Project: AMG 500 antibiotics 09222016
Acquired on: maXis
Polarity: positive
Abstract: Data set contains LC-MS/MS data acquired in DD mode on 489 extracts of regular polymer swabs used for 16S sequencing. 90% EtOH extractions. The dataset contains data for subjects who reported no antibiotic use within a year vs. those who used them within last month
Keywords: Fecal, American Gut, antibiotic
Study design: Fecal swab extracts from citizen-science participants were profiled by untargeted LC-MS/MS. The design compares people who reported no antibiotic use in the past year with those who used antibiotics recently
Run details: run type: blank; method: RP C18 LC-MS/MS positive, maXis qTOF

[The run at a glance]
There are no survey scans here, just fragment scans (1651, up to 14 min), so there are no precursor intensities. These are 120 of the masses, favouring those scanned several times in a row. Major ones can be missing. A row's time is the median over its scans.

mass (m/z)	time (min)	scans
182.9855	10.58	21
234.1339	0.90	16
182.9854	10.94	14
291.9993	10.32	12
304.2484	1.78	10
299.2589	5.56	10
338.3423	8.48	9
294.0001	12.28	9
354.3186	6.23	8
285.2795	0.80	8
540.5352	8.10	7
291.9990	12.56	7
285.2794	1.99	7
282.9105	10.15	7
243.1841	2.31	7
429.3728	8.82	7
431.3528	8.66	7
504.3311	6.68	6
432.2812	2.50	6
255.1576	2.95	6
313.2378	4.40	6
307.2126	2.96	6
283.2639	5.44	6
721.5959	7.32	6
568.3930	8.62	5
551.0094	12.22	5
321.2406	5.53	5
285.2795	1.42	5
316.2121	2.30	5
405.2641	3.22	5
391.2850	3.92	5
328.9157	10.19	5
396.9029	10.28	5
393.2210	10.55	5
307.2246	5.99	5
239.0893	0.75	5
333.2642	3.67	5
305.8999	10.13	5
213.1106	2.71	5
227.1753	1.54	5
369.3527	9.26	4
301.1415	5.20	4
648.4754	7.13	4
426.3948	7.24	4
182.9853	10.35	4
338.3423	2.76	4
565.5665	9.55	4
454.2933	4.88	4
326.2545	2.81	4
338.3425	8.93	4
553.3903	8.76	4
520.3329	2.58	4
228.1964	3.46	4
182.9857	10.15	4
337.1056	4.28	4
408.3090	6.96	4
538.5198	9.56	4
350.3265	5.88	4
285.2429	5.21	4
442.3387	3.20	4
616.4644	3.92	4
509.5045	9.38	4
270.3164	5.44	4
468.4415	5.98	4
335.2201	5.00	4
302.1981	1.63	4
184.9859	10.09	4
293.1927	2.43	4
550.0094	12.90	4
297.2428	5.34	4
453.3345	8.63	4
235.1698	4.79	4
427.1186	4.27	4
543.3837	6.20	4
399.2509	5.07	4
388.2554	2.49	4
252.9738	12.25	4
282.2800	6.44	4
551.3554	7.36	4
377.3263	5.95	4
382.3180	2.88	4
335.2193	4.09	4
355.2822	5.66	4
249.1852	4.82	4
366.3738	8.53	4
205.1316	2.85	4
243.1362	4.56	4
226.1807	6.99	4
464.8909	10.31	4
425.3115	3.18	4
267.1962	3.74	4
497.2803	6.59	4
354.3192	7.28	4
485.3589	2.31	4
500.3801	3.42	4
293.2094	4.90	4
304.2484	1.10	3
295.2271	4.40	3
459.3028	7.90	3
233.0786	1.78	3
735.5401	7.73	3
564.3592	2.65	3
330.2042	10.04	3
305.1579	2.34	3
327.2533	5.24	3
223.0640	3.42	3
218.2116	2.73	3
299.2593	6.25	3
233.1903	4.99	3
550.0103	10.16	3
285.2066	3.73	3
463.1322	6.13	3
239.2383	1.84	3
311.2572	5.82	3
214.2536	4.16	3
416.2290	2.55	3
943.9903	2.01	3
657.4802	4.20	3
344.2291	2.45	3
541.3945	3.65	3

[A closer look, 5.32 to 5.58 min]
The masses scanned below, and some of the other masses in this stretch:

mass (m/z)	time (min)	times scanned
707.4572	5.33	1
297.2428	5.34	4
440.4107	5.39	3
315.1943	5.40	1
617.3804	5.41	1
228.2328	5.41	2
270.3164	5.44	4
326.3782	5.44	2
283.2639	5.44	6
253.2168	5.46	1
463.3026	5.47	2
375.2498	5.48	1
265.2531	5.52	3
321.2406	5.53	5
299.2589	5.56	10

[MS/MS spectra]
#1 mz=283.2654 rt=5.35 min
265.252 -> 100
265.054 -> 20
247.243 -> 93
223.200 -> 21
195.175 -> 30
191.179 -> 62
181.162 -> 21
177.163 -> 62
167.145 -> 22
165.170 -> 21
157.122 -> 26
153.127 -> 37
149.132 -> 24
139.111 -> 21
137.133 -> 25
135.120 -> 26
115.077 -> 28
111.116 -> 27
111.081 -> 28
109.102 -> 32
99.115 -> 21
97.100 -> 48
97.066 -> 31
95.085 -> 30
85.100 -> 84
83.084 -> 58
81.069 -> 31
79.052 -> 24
Tentative composition C18H35O2+. This scan alone may not settle the call.

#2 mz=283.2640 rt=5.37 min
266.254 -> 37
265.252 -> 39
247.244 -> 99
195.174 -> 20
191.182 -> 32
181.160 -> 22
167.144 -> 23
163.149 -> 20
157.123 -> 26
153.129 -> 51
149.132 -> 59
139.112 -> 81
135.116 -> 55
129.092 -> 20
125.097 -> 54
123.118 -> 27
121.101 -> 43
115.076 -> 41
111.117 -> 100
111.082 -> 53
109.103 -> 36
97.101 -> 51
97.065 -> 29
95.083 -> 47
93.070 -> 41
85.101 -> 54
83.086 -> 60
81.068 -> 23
The ion is C18H35O2+. (p = 1.00).
Peaks:
  83.086: C6H11+
  85.101: C6H13+
  93.070: C7H9+
  97.065: C6H9O+
  97.101: C7H13+
  111.117: C8H15+
  115.076: C6H11O2+
  121.101: C9H13+
  123.118: C9H15+
  125.097: C8H13O+
  129.092: C7H13O2+
  135.116: C10H15+
  139.112: C9H15O+
  149.132: C11H17+
  157.123: C9H17O2+
  167.144: C11H19O+
  195.174: C13H23O+
  265.252: C18H33O+

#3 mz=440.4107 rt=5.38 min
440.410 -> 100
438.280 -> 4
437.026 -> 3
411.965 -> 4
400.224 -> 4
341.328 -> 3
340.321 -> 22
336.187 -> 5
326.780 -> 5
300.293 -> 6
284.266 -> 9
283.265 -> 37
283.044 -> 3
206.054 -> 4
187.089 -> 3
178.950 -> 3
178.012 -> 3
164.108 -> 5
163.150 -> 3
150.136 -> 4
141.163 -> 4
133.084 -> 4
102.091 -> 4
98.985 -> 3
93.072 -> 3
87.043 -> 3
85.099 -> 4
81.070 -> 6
Tentative composition C27H54NO3+.

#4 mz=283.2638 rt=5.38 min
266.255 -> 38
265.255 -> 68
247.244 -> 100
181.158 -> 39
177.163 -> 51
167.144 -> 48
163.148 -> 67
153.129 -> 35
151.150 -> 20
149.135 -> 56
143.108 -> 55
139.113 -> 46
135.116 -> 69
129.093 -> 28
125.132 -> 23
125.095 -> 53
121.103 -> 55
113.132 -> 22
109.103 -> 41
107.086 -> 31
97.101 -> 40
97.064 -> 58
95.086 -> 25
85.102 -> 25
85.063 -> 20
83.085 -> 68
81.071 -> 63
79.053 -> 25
The ion is C18H35O2+. This scan alone may not settle the call.

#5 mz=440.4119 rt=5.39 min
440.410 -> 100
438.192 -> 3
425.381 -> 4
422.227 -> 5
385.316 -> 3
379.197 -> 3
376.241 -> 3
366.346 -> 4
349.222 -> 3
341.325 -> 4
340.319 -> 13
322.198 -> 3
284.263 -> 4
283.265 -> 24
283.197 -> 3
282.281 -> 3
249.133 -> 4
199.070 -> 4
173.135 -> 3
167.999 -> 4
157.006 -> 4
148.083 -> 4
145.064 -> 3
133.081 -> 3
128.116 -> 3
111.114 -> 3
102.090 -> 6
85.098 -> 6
Tentative composition C27H54NO3+. This scan alone may not settle the call.

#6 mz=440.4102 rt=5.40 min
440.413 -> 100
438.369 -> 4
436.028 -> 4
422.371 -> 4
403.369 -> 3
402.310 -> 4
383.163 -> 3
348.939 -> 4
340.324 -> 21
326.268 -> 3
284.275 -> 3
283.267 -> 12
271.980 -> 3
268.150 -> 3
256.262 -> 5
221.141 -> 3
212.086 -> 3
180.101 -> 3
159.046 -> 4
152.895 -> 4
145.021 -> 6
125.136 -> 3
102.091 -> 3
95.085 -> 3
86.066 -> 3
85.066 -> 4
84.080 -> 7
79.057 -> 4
Tentative composition C27H54NO3+.

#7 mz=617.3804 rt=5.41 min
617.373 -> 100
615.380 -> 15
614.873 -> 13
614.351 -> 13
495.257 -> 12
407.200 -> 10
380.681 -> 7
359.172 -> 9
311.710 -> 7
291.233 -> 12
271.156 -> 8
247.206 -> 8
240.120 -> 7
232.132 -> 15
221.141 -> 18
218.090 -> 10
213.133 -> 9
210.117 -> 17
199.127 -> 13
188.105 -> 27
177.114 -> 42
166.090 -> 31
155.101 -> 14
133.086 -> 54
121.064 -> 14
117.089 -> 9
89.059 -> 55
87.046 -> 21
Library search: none. No formula scored well. Low-mass fragments fit 133.086 C6H13O3+, 89.059 C4H9O2+.

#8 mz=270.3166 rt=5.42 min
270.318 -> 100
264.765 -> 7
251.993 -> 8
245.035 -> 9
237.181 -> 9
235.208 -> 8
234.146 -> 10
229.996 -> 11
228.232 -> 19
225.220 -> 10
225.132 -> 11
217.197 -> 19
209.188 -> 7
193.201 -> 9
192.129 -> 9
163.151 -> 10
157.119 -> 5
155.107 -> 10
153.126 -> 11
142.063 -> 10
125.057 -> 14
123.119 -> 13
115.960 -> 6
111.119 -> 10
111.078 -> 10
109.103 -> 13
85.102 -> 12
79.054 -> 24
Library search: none. No formula scored well. Low-mass fragments fit 85.102 C6H13+.

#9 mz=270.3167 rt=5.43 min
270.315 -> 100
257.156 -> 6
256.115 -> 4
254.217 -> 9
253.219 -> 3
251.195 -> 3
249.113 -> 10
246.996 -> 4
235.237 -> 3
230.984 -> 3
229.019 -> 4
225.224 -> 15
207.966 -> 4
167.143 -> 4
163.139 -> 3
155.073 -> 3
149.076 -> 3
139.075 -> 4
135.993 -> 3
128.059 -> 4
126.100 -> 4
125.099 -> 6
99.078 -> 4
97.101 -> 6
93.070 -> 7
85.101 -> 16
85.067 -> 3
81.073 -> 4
Tentative composition C18H40N+.

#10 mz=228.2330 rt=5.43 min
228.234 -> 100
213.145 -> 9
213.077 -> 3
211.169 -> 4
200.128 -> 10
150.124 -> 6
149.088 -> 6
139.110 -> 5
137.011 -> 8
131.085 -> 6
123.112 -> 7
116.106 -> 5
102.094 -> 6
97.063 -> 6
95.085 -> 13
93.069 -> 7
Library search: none. No formula scored well.

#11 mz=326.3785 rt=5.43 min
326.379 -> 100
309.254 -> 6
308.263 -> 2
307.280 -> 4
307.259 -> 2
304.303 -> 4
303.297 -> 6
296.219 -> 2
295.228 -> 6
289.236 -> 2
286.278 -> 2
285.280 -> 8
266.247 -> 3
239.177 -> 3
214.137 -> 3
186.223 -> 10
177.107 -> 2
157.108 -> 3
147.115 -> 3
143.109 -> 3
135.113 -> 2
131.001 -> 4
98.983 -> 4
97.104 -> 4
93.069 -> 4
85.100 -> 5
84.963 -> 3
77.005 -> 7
Tentative composition C22H48N+.

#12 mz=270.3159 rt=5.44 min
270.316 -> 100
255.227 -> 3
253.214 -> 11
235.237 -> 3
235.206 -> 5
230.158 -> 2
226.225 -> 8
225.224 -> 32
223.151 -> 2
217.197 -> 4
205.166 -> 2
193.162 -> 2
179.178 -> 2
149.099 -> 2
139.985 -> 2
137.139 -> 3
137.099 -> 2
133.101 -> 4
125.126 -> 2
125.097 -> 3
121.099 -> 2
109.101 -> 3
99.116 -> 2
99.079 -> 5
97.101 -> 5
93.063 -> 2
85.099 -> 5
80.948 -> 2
Tentative composition C18H40N+.

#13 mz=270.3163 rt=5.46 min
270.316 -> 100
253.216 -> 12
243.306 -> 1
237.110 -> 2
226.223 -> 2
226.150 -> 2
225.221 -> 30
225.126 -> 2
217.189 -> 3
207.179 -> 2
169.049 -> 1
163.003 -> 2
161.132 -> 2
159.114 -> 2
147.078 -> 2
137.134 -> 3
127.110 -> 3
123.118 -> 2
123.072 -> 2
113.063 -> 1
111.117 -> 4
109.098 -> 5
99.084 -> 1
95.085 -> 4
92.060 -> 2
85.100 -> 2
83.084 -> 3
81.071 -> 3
Tentative composition C18H40N+. This scan alone may not settle the call.

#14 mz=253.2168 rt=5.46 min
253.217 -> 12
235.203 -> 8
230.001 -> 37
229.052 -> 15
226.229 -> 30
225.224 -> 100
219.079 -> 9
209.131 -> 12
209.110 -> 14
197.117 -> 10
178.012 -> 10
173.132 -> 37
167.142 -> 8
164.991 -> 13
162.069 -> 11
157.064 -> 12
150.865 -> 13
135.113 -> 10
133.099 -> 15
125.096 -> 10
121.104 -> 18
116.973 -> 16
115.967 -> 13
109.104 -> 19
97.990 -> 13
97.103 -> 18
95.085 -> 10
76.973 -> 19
Tentative composition C16H29O2+. Some main peaks are unassigned, so the spectrum may be mixed.

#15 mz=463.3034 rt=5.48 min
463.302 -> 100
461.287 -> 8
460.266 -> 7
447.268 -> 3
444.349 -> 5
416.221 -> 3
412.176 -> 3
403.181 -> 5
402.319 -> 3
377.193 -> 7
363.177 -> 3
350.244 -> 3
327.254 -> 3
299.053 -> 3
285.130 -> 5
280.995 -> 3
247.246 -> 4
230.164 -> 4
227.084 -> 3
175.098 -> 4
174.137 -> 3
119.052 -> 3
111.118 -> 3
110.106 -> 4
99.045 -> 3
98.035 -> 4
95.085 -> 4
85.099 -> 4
Tentative composition C25H44NaO6+. This ion alone may not settle the call.

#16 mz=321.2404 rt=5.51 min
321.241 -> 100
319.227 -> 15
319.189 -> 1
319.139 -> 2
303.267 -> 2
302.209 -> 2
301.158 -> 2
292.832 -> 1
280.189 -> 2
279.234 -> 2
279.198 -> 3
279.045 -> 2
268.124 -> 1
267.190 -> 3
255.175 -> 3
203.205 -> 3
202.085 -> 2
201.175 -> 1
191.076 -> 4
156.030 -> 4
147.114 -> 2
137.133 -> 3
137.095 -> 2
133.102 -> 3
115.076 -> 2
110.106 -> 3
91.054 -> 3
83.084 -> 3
The ion is C18H34NaO3+. This ion alone may not settle the call.

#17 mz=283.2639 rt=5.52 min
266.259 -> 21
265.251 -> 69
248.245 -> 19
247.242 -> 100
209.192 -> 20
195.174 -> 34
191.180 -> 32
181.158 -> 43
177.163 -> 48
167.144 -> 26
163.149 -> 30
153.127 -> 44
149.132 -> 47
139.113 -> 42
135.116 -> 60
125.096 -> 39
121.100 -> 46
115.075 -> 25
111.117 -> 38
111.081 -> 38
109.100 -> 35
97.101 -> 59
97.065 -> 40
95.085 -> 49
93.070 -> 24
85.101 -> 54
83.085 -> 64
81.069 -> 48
The ion is C18H35O2+. (p = 1.00).
Peaks:
  81.069: C6H9+
  83.085: C6H11+
  85.101: C6H13+
  93.070: C7H9+
  95.085: C7H11+
  97.065: C6H9O+
  97.101: C7H13+
  109.100: C8H13+
  111.081: C7H11O+
  111.117: C8H15+
  115.075: C6H11O2+
  125.096: C8H13O+
  135.116: C10H15+
  139.113: C9H15O+
  149.132: C11H17+
  153.127: C10H17O+
  181.158: C12H21O+
  195.174: C13H23O+
  247.242: C18H31+
  265.251: C18H33O+

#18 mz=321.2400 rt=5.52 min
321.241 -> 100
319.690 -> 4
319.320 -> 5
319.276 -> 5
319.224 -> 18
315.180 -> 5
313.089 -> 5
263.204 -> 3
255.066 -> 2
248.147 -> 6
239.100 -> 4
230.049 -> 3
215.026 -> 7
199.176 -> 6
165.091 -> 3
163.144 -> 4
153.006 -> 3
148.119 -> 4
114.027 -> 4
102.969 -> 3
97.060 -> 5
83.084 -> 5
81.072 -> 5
The ion is C18H34NaO3+. This ion alone may not settle the call.

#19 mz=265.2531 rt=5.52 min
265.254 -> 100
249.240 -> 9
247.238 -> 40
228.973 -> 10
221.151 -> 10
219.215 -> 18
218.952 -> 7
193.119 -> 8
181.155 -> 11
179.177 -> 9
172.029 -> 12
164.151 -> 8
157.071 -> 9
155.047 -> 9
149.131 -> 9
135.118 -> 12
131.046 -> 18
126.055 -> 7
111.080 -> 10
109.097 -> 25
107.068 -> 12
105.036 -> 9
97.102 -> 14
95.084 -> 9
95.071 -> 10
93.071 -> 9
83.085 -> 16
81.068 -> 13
The ion is C18H33O+. Some main peaks are unassigned, so the spectrum may be mixed.

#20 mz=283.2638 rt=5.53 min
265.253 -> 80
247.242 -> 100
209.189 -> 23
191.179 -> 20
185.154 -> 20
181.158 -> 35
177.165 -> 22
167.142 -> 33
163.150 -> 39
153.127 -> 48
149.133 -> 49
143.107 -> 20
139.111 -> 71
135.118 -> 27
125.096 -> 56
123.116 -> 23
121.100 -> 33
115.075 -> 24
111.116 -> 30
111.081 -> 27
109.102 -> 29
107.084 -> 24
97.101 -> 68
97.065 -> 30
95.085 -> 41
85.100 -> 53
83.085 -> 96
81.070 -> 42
The ion is C18H35O2+. (p = 1.00).
Peaks:
  81.070: C6H9+
  83.085: C6H11+
  85.100: C6H13+
  95.085: C7H11+
  97.065: C6H9O+
  97.101: C7H13+
  109.102: C8H13+
  111.081: C7H11O+
  115.075: C6H11O2+
  121.100: C9H13+
  125.096: C8H13O+
  139.111: C9H15O+
  143.107: C8H15O2+
  149.133: C11H17+
  153.127: C10H17O+
  167.142: C11H19O+
  181.158: C12H21O+
  185.154: C11H21O2+
  209.189: C14H25O+
  247.242: C18H31+
  265.253: C18H33O+

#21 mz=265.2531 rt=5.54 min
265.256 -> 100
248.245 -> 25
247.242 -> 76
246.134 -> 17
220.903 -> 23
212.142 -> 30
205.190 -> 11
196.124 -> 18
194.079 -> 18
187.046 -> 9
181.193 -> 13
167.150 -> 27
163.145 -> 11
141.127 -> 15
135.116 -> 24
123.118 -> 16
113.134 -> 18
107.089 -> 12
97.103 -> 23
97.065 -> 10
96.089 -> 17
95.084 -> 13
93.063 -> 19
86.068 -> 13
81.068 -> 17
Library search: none. No formula scored well. Mass differences fit H2O to 247.242. Low-mass fragments fit 123.118 C9H15+.

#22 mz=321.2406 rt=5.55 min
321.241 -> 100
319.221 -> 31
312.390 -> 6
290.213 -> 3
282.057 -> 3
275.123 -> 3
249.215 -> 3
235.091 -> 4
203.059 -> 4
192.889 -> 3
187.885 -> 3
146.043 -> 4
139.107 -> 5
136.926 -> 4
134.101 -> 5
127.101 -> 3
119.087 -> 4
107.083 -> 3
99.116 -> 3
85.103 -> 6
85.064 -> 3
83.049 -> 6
The ion is C18H34NaO3+. This ion alone may not settle the call.

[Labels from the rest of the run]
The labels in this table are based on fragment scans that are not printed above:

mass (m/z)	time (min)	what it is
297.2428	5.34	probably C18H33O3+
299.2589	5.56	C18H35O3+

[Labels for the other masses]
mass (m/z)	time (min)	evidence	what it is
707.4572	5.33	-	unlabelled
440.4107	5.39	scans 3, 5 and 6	tentatively C27H54NO3+
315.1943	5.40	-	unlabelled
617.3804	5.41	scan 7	unlabelled
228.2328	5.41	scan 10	unlabelled
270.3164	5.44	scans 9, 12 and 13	tentatively C18H40N+
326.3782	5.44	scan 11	tentatively C22H48N+
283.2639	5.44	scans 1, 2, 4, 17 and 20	tentatively C18H35O2+
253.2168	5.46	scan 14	tentatively C16H29O2+ (the spectrum may be mixed)
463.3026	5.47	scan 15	tentatively C25H44NaO6+
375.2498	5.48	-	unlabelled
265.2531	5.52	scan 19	probably C18H33O+ (the spectrum may be mixed)
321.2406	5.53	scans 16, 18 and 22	probably C18H34NaO3+